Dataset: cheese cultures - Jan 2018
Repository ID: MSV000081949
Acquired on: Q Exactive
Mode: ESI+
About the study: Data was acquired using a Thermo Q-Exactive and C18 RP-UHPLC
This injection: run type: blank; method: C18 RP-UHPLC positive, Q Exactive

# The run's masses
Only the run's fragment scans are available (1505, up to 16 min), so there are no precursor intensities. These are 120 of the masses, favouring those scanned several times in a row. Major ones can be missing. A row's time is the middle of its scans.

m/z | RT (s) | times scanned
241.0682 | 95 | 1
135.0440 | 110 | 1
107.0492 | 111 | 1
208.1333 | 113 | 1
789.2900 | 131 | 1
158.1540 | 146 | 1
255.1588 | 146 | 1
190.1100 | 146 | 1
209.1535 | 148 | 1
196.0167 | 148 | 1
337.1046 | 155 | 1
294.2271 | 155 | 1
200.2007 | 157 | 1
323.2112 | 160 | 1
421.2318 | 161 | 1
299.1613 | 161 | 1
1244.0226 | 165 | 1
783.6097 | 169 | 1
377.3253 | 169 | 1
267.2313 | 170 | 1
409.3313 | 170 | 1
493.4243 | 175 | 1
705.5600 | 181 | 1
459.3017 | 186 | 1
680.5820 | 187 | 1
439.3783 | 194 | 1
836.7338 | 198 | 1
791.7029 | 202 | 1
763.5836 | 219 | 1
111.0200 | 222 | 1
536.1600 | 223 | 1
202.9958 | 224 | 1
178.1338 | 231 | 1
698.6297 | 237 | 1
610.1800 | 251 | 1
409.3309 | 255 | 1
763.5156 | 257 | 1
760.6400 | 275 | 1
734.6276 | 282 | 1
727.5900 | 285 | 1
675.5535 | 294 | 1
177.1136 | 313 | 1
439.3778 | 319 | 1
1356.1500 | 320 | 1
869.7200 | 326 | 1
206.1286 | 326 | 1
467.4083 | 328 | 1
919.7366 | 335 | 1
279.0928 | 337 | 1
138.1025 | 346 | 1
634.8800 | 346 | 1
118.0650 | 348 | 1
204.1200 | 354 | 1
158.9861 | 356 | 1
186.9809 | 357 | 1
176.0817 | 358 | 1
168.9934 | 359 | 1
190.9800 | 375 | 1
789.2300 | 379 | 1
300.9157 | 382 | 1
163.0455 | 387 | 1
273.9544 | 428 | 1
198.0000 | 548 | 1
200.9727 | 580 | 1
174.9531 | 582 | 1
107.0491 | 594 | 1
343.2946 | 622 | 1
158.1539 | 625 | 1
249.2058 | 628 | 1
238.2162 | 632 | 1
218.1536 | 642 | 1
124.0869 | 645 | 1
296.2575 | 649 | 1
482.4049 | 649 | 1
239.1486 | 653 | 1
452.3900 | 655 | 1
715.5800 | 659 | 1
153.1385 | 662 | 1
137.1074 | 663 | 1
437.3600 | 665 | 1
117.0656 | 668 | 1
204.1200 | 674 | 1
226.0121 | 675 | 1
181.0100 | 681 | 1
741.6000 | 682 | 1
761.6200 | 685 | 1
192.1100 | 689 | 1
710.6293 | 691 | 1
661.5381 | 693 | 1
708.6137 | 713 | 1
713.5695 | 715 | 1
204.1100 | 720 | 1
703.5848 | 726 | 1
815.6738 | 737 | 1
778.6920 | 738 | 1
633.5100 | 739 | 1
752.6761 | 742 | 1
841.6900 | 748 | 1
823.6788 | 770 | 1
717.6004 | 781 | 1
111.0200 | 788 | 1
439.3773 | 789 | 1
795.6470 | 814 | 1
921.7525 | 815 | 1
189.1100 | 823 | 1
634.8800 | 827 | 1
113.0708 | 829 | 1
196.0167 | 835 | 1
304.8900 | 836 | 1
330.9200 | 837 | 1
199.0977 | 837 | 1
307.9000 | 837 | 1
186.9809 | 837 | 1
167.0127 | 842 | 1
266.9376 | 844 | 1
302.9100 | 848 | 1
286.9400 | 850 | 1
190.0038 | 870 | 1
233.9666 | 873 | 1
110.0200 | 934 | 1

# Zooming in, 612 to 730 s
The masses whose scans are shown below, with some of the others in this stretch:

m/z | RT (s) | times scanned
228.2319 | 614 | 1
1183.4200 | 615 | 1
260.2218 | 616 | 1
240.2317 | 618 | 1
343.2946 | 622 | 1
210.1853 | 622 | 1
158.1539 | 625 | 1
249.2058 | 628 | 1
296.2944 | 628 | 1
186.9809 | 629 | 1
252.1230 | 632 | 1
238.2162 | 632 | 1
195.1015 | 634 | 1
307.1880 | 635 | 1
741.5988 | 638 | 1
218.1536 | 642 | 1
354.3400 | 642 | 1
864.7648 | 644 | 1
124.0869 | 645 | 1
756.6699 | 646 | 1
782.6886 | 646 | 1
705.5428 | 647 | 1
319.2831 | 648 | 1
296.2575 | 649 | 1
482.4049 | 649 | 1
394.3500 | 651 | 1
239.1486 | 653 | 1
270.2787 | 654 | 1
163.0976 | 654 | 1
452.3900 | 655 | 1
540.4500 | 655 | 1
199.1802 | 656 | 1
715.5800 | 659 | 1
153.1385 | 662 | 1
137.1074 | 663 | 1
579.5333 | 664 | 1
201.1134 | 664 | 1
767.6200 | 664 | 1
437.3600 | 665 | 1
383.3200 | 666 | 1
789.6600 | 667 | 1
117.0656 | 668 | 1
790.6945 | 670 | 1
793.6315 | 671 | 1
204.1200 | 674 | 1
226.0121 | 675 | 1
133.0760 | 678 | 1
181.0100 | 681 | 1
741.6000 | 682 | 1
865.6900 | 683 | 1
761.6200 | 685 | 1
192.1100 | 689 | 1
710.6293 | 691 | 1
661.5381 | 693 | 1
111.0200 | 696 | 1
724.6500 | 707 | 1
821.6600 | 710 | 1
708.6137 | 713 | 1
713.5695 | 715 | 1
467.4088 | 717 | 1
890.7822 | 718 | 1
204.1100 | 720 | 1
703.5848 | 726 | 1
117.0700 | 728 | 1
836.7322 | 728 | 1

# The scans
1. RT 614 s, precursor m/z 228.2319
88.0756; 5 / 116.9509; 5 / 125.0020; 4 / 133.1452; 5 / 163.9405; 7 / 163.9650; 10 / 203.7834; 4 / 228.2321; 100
Tentative composition C14H30NO+.

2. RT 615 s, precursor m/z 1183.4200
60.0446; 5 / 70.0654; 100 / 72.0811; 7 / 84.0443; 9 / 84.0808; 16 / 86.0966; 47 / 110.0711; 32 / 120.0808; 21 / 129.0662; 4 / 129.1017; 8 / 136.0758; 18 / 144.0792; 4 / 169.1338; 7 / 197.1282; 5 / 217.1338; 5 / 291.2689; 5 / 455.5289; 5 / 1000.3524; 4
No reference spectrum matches. No confident formula. Small ions: 169.1338 C9H17N2O+, 136.0758 C8H10NO+, 120.0808 C8H10N+, 110.0711 C5H8N3+, 86.0966 C5H12N+, 84.0808 C5H10N+, 84.0443 C4H6NO+, 72.0811 C4H10N+, 70.0654 C4H8N+.

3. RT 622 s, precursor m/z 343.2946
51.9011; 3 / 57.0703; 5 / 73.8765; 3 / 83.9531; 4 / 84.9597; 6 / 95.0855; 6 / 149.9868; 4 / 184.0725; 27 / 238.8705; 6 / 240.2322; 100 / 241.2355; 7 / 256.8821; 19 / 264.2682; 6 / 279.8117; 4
Tentative composition C19H39N2O3+. This scan alone may not settle the call. Confidence 0.87.
Assigned peaks: m/z 264.2682 C18H34N+ (loss of CH5NO3); m/z 240.2322 C15H30NO+ (loss of C4H9NO2); m/z 95.0855 C7H11+; m/z 57.0703 C4H9+

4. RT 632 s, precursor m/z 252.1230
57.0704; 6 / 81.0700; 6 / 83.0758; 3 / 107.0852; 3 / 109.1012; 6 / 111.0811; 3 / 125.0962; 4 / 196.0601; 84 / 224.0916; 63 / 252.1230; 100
The ion is C13H18NO4+. Confidence 1.00. Class: Pyridines and derivatives.
Assigned peaks: m/z 252.1230 C13H18NO4+ (precursor); m/z 224.0916 C11H14NO4+ (loss of C2H4); m/z 196.0601 C9H10NO4+ (loss of C4H8); m/z 125.0962 C8H13O+ (loss of C5H5NO3); m/z 111.0811 C7H11O+ (loss of C6H7NO3); m/z 109.1012 C8H13+ (loss of C5H5NO4); m/z 81.0700 C6H9+ (loss of C7H9NO4); m/z 57.0704 C4H9+ (loss of C9H9NO4)

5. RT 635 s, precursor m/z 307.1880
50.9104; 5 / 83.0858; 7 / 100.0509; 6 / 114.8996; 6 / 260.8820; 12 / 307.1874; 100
Tentative composition C16H28NaO4+. Another ion of the same compound would help confirm this.

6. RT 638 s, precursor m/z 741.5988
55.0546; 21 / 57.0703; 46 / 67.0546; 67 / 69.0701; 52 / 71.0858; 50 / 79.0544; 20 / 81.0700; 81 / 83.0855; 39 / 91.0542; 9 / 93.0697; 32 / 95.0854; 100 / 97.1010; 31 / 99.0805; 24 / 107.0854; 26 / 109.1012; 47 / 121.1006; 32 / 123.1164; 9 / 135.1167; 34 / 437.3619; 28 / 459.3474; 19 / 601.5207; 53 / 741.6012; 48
Tentative composition C45H82NaO6+.
Assigned peaks: m/z 741.6012 C45H82NaO6+ (precursor); m/z 601.5207 C39H69O4+ (loss of C6H13NaO2); m/z 459.3474 C29H47O4+; m/z 135.1167 C10H15+; m/z 123.1164 C9H15+; m/z 121.1006 C9H13+; m/z 109.1012 C8H13+; m/z 107.0854 C8H11+; m/z 99.0805 C6H11O+; m/z 97.1010 C7H13+; m/z 95.0854 C7H11+; m/z 93.0697 C7H9+; m/z 91.0542 C7H7+; m/z 83.0855 C6H11+; m/z 81.0700 C6H9+; m/z 79.0544 C6H7+; m/z 71.0858 C5H11+; m/z 69.0701 C5H9+; m/z 67.0546 C5H7+; m/z 57.0703 C4H9+; m/z 55.0546 C4H7+

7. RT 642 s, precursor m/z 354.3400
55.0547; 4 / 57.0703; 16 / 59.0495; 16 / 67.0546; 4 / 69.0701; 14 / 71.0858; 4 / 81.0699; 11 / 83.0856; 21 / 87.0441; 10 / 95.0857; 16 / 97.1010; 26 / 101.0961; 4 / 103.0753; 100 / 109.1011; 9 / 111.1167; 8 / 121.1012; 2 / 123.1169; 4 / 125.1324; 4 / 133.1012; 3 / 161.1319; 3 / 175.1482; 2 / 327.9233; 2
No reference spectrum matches. No confident formula. Small ions: 111.1167 C8H15+, 109.1011 C8H13+, 97.1010 C7H13+, 95.0857 C7H11+, 87.0441 C4H7O2+, 83.0856 C6H11+, 81.0699 C6H9+, 69.0701 C5H9+, 59.0495 C3H7O+, 57.0703 C4H9+.

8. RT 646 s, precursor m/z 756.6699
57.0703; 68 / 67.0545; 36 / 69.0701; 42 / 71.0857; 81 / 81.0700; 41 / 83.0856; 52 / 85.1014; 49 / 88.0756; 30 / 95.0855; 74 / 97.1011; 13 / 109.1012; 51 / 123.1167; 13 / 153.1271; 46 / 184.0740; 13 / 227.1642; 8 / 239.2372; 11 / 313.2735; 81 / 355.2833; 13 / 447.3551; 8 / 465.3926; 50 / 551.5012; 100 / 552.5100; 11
The ion is C45H90NO7+. Confidence 0.99.
Assigned peaks: m/z 551.5012 C35H67O4+; m/z 355.2833 C21H39O4+; m/z 313.2735 C19H37O3+; m/z 239.2372 C16H31O+; m/z 227.1642 C13H23O3+; m/z 153.1271 C10H17O+; m/z 123.1167 C9H15+; m/z 109.1012 C8H13+; m/z 97.1011 C7H13+; m/z 95.0855 C7H11+; m/z 85.1014 C6H13+; m/z 83.0856 C6H11+; m/z 81.0700 C6H9+; m/z 71.0857 C5H11+; m/z 69.0701 C5H9+; m/z 67.0545 C5H7+; m/z 57.0703 C4H9+

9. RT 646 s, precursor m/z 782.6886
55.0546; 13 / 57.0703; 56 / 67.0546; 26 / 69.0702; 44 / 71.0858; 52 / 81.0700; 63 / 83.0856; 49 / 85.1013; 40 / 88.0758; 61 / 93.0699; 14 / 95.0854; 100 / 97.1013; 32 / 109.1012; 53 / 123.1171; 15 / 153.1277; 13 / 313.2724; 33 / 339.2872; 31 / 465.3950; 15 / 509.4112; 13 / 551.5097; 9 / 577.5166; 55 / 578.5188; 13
The ion is C47H92NO7+. Confidence 0.92.
Assigned peaks: m/z 577.5166 C37H69O4+; m/z 465.3950 C29H53O4+; m/z 313.2724 C19H37O3+; m/z 153.1277 C10H17O+; m/z 123.1171 C9H15+; m/z 109.1012 C8H13+; m/z 97.1013 C7H13+; m/z 95.0854 C7H11+; m/z 93.0699 C7H9+; m/z 85.1013 C6H13+; m/z 83.0856 C6H11+; m/z 81.0700 C6H9+; m/z 71.0858 C5H11+; m/z 69.0702 C5H9+; m/z 67.0546 C5H7+; m/z 57.0703 C4H9+; m/z 55.0546 C4H7+

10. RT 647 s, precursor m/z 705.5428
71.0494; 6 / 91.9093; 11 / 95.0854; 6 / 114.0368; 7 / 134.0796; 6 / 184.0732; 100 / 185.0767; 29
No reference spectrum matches. No confident formula. Small ions: 95.0854 C7H11+, 71.0494 C4H7O+.

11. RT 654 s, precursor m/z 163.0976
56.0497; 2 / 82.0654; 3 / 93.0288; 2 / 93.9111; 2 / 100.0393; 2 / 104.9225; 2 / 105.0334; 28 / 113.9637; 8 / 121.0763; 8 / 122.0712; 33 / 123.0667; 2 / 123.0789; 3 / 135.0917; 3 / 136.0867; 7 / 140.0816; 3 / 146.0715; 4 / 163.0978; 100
The ion is C8H11N4+. Confidence 1.00.
Assigned peaks: m/z 163.0978 C8H11N4+ (precursor); m/z 146.0715 C8H8N3+ (loss of NH3); m/z 136.0867 C7H10N3+ (loss of HCN); m/z 123.0667 C5H7N4+ (loss of C3H4); m/z 122.0712 C6H8N3+ (loss of C2H3N); m/z 121.0763 C7H9N2+ (loss of CH2N2); m/z 82.0654 C5H8N+ (loss of C3H3N3); m/z 56.0497 C3H6N+ (loss of C5H5N3)

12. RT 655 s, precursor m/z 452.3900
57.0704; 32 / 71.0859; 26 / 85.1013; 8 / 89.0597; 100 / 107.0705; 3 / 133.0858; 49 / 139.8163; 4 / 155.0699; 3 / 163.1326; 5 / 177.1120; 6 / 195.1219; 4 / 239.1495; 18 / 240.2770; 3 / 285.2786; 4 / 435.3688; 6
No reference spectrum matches. No confident formula. Small ions: 163.1326 C8H19O3+, 89.0597 C4H9O2+, 85.1013 C6H13+, 71.0859 C5H11+, 57.0704 C4H9+.

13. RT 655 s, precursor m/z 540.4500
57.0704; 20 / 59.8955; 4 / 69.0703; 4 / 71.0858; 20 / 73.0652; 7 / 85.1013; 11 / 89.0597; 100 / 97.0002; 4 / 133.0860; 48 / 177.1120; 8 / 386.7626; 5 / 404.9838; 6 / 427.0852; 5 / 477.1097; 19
[M+NH4]+ of C28H58O8; a weak lead is CCCCCCCCCCCCCCOCCOCCOCCOCCOCCOCCOCCO or something close to it. Confidence 0.60. Class: Organooxygen compounds.
Assigned peaks: m/z 85.1013 C6H13+; m/z 73.0652 C4H9O+; m/z 71.0858 C5H11+; m/z 69.0703 C5H9+; m/z 57.0704 C4H9+

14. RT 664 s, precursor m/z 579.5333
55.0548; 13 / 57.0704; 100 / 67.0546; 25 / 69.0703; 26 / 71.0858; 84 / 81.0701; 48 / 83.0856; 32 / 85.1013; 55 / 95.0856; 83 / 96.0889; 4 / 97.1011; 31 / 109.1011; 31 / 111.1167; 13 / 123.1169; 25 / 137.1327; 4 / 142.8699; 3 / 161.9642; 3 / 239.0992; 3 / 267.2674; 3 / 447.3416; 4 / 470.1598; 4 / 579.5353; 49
Ion C37H71O4+, likely [M+H-H2O]+ of C37H72O5; structure open. Confidence 0.86. Class: Glycerolipids.
Assigned peaks: m/z 579.5353 C37H71O4+ (precursor); m/z 137.1327 C10H17+; m/z 123.1169 C9H15+; m/z 111.1167 C8H15+; m/z 109.1011 C8H13+; m/z 97.1011 C7H13+; m/z 95.0856 C7H11+; m/z 85.1013 C6H13+; m/z 83.0856 C6H11+; m/z 81.0701 C6H9+; m/z 71.0858 C5H11+; m/z 69.0703 C5H9+; m/z 67.0546 C5H7+; m/z 57.0704 C4H9+; m/z 55.0548 C4H7+

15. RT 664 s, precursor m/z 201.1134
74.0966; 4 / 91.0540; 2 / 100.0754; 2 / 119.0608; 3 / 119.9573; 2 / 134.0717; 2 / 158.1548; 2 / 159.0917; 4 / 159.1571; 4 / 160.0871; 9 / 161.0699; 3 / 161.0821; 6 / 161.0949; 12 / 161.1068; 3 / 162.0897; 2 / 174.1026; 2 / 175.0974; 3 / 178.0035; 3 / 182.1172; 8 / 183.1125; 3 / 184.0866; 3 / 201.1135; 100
The ion is C11H13N4+. Confidence 0.93.
Assigned peaks: m/z 201.1135 C11H13N4+ (precursor); m/z 184.0866 C11H10N3+ (loss of NH3); m/z 175.0974 C9H11N4+ (loss of C2H2); m/z 174.1026 C10H12N3+ (loss of HCN); m/z 162.0897 C8H10N4+•; m/z 161.1068 C10H13N2+ (loss of CN2); m/z 161.0949 C9H11N3+•; m/z 161.0821 C8H9N4+ (loss of C3H4); m/z 160.0871 C9H10N3+ (loss of C2H3N); m/z 159.0917 C10H11N2+ (loss of CH2N2); m/z 134.0717 C7H8N3+ (loss of C4H5N); m/z 119.0608 C7H7N2+ (loss of C4H6N2); m/z 91.0540 C7H7+ (loss of C4H6N4)

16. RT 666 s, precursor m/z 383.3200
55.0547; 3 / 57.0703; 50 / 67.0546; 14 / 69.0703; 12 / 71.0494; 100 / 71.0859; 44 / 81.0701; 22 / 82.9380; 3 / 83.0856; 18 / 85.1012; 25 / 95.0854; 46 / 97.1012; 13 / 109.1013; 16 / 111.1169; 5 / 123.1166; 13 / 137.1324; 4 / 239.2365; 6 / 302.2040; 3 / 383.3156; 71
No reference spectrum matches. No confident formula. Small ions: 123.1166 C9H15+, 109.1013 C8H13+, 97.1012 C7H13+, 95.0854 C7H11+, 85.1012 C6H13+, 83.0856 C6H11+, 81.0701 C6H9+, 71.0859 C5H11+, 71.0494 C4H7O+, 69.0703 C5H9+, 67.0546 C5H7+, 57.0703 C4H9+.

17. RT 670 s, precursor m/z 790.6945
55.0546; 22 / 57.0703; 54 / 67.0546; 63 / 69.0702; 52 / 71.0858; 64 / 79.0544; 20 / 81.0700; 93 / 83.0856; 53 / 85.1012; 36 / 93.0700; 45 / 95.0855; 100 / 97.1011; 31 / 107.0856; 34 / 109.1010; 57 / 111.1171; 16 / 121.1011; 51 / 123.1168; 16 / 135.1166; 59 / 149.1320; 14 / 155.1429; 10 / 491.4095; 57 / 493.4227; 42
Ion C49H92NO6+, likely [M+NH4]+ of C49H88O6; structure open. Confidence 0.98. Class: Glycerolipids.
Assigned peaks: m/z 493.4227 C31H57O4+; m/z 491.4095 C31H55O4+; m/z 155.1429 C10H19O+; m/z 149.1320 C11H17+; m/z 135.1166 C10H15+; m/z 123.1168 C9H15+; m/z 121.1011 C9H13+; m/z 111.1171 C8H15+; m/z 109.1010 C8H13+; m/z 107.0856 C8H11+; m/z 97.1011 C7H13+; m/z 95.0855 C7H11+; m/z 93.0700 C7H9+; m/z 85.1012 C6H13+; m/z 83.0856 C6H11+; m/z 81.0700 C6H9+; m/z 79.0544 C6H7+; m/z 71.0858 C5H11+; m/z 69.0702 C5H9+; m/z 67.0546 C5H7+; m/z 57.0703 C4H9+; m/z 55.0546 C4H7+

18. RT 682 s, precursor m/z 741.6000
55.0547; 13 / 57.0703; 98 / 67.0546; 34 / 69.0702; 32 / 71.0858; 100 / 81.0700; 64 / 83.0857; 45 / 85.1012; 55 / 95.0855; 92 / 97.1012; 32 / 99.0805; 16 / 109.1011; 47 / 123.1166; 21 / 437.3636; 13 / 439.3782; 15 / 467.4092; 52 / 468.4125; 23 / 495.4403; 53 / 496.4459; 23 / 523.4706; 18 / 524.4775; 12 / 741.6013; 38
Tentative composition C45H82NaO6+.
Assigned peaks: m/z 741.6013 C45H82NaO6+ (precursor); m/z 437.3636 C27H49O4+; m/z 123.1166 C9H15+; m/z 109.1011 C8H13+; m/z 99.0805 C6H11O+; m/z 97.1012 C7H13+; m/z 95.0855 C7H11+; m/z 85.1012 C6H13+; m/z 83.0857 C6H11+; m/z 81.0700 C6H9+; m/z 71.0858 C5H11+; m/z 69.0702 C5H9+; m/z 67.0546 C5H7+; m/z 57.0703 C4H9+; m/z 55.0547 C4H7+

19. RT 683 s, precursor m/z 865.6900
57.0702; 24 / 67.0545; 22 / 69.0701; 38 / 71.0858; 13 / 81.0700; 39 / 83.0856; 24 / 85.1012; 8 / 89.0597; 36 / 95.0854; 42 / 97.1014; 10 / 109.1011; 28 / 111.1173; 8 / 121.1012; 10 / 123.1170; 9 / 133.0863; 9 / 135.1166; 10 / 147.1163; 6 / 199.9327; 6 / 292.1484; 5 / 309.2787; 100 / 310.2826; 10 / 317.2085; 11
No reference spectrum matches. No confident formula. Small ions: 147.1163 C11H15+, 135.1166 C10H15+, 133.0863 C6H13O3+, 123.1170 C9H15+, 121.1012 C9H13+, 111.1173 C8H15+, 109.1011 C8H13+, 97.1014 C7H13+, 95.0854 C7H11+, 89.0597 C4H9O2+, 85.1012 C6H13+, 83.0856 C6H11+, 81.0700 C6H9+, 71.0858 C5H11+, 69.0701 C5H9+, 67.0545 C5H7+, 57.0702 C4H9+.

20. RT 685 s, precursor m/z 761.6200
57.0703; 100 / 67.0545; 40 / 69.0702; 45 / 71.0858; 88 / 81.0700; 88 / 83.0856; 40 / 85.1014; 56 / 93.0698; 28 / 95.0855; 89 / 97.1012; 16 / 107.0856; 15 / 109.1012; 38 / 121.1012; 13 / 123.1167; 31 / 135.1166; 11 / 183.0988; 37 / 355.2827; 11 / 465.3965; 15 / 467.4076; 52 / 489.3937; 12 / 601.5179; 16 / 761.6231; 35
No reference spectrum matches. No confident formula. Small ions: 135.1166 C10H15+, 123.1167 C9H15+, 121.1012 C9H13+, 109.1012 C8H13+, 107.0856 C8H11+, 97.1012 C7H13+, 95.0855 C7H11+, 93.0698 C7H9+, 85.1014 C6H13+, 83.0856 C6H11+, 81.0700 C6H9+, 71.0858 C5H11+, 69.0702 C5H9+, 67.0545 C5H7+, 57.0703 C4H9+.

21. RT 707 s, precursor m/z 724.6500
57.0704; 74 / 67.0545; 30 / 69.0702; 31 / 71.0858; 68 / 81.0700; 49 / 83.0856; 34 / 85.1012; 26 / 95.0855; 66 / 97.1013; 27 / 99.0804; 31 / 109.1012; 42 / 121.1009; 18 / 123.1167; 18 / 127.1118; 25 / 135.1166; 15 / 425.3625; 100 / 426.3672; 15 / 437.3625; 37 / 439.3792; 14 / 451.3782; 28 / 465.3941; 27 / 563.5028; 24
Ion C44H86NO6+, likely [M+NH4]+ of C44H82O6; structure open. Confidence 0.94.
Assigned peaks: m/z 563.5028 C36H67O4+ (loss of C8H19NO2); m/z 465.3941 C29H53O4+; m/z 451.3782 C28H51O4+; m/z 439.3792 C27H51O4+; m/z 437.3625 C27H49O4+; m/z 425.3625 C26H49O4+; m/z 135.1166 C10H15+; m/z 127.1118 C8H15O+; m/z 123.1167 C9H15+; m/z 121.1009 C9H13+; m/z 109.1012 C8H13+; m/z 99.0804 C6H11O+; m/z 97.1013 C7H13+; m/z 95.0855 C7H11+; m/z 85.1012 C6H13+; m/z 83.0856 C6H11+; m/z 81.0700 C6H9+; m/z 71.0858 C5H11+; m/z 69.0702 C5H9+; m/z 67.0545 C5H7+; m/z 57.0704 C4H9+

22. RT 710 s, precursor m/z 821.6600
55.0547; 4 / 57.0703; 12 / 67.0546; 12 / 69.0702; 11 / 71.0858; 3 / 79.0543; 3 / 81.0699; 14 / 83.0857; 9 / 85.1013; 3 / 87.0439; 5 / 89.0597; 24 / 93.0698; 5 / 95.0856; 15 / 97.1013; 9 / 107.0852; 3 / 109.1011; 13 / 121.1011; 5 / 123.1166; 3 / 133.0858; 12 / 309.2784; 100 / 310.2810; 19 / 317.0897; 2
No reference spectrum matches. No confident formula. Small ions: 121.1011 C9H13+, 109.1011 C8H13+, 97.1013 C7H13+, 95.0856 C7H11+, 93.0698 C7H9+, 89.0597 C4H9O2+, 83.0857 C6H11+, 81.0699 C6H9+, 69.0702 C5H9+, 67.0546 C5H7+, 57.0703 C4H9+.

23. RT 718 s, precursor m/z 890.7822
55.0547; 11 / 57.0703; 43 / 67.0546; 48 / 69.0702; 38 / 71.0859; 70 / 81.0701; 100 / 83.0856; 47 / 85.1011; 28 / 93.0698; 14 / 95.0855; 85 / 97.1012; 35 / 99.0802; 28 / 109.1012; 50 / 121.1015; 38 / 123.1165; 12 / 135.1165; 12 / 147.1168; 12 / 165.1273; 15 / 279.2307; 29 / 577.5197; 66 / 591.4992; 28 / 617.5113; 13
Ion C55H104NO7+, likely [M+NH4]+ of C55H100O7; structure open. Confidence 0.93. Class: Glycerolipids.
Assigned peaks: m/z 617.5113 C39H69O5+; m/z 591.4992 C37H67O5+; m/z 577.5197 C37H69O4+; m/z 279.2307 C18H31O2+; m/z 165.1273 C11H17O+; m/z 147.1168 C11H15+; m/z 135.1165 C10H15+; m/z 123.1165 C9H15+; m/z 121.1015 C9H13+; m/z 109.1012 C8H13+; m/z 99.0802 C6H11O+; m/z 97.1012 C7H13+; m/z 95.0855 C7H11+; m/z 93.0698 C7H9+; m/z 85.1011 C6H13+; m/z 83.0856 C6H11+; m/z 81.0701 C6H9+; m/z 71.0859 C5H11+; m/z 69.0702 C5H9+; m/z 67.0546 C5H7+; m/z 57.0703 C4H9+; m/z 55.0547 C4H7+

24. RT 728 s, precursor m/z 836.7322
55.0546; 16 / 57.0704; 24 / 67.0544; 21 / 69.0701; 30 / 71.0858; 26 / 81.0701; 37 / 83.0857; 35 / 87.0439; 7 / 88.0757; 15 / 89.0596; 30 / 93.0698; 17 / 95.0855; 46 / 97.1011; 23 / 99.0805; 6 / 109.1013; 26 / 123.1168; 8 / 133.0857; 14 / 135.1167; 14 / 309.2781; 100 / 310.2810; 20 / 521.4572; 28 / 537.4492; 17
Ion C51H98NO7+, likely [M+NH4]+ of C51H94O7; structure open. Confidence 0.87. Class: Glycerolipids.
Assigned peaks: m/z 537.4492 C33H61O5+; m/z 521.4572 C33H61O4+; m/z 309.2781 C20H37O2+; m/z 135.1167 C10H15+; m/z 123.1168 C9H15+; m/z 109.1013 C8H13+; m/z 99.0805 C6H11O+; m/z 97.1011 C7H13+; m/z 95.0855 C7H11+; m/z 93.0698 C7H9+; m/z 87.0439 C4H7O2+; m/z 83.0857 C6H11+; m/z 81.0701 C6H9+; m/z 71.0858 C5H11+; m/z 69.0701 C5H9+; m/z 67.0544 C5H7+; m/z 57.0704 C4H9+; m/z 55.0546 C4H7+

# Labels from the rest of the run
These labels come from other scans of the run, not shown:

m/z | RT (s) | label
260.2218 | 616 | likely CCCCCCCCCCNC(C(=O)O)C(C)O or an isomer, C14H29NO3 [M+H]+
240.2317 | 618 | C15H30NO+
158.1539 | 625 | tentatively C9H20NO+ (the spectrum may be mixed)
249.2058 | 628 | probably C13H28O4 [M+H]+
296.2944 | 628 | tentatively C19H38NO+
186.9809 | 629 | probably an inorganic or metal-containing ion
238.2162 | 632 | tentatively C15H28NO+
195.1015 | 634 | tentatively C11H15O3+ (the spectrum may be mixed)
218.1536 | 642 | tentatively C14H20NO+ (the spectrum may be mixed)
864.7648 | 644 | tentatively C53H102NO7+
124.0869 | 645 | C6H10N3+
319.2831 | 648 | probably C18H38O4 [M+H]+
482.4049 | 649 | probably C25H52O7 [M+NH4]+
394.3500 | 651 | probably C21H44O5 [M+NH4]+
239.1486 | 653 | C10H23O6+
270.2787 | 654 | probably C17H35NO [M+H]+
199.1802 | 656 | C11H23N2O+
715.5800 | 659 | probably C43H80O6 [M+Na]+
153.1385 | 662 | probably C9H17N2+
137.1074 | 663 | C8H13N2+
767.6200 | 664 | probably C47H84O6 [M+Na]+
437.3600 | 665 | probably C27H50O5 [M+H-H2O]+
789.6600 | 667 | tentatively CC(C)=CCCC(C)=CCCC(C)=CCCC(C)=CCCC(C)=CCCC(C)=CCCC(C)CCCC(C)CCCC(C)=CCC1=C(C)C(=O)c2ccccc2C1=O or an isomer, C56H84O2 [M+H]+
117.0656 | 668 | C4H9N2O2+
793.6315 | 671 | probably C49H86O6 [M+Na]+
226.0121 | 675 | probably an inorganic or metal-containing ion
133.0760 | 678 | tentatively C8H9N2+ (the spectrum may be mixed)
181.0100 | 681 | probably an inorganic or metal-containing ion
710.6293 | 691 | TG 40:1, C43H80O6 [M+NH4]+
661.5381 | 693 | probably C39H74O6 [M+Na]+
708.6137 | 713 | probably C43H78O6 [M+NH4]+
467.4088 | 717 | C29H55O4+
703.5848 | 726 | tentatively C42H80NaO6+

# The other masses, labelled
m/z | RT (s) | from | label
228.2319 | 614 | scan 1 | tentatively C14H30NO+
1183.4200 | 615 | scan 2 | unlabelled
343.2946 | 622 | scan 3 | tentatively C19H39N2O3+
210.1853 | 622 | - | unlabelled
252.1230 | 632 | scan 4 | C13H18NO4+
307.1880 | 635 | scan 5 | tentatively C16H28NaO4+
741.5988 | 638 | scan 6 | tentatively C45H82NaO6+
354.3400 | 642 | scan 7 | unlabelled
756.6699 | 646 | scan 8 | C45H90NO7+
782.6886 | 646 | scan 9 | C47H92NO7+
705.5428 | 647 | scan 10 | unlabelled
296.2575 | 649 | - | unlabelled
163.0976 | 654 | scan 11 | C8H11N4+
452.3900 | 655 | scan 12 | unlabelled
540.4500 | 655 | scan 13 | tentatively CCCCCCCCCCCCCCOCCOCCOCCOCCOCCOCCOCCO or an isomer, C28H58O8 [M+NH4]+, usually a lab contaminant
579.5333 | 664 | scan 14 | probably C37H72O5 [M+H-H2O]+
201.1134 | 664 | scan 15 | C11H13N4+
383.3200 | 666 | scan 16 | unlabelled
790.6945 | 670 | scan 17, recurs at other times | probably C49H88O6 [M+NH4]+ (perhaps background, or a peak's tail)
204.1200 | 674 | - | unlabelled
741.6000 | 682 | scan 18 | tentatively C45H82NaO6+
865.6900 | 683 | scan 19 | unlabelled
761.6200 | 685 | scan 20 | unlabelled
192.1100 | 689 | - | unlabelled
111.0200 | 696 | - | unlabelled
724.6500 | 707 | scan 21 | probably C44H82O6 [M+NH4]+
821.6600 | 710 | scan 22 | unlabelled
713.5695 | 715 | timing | probably [M+Na]+ of the molecule that gives 708.6137 (C43H78O6)
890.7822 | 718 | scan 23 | probably C55H100O7 [M+NH4]+
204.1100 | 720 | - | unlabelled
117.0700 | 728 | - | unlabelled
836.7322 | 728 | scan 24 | probably C51H94O7 [M+NH4]+

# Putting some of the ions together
- At 713 s, 2 masses probably come from one molecule, C43H78O6: 708.6137 [M+NH4]+ and 713.5695 [M+Na]+.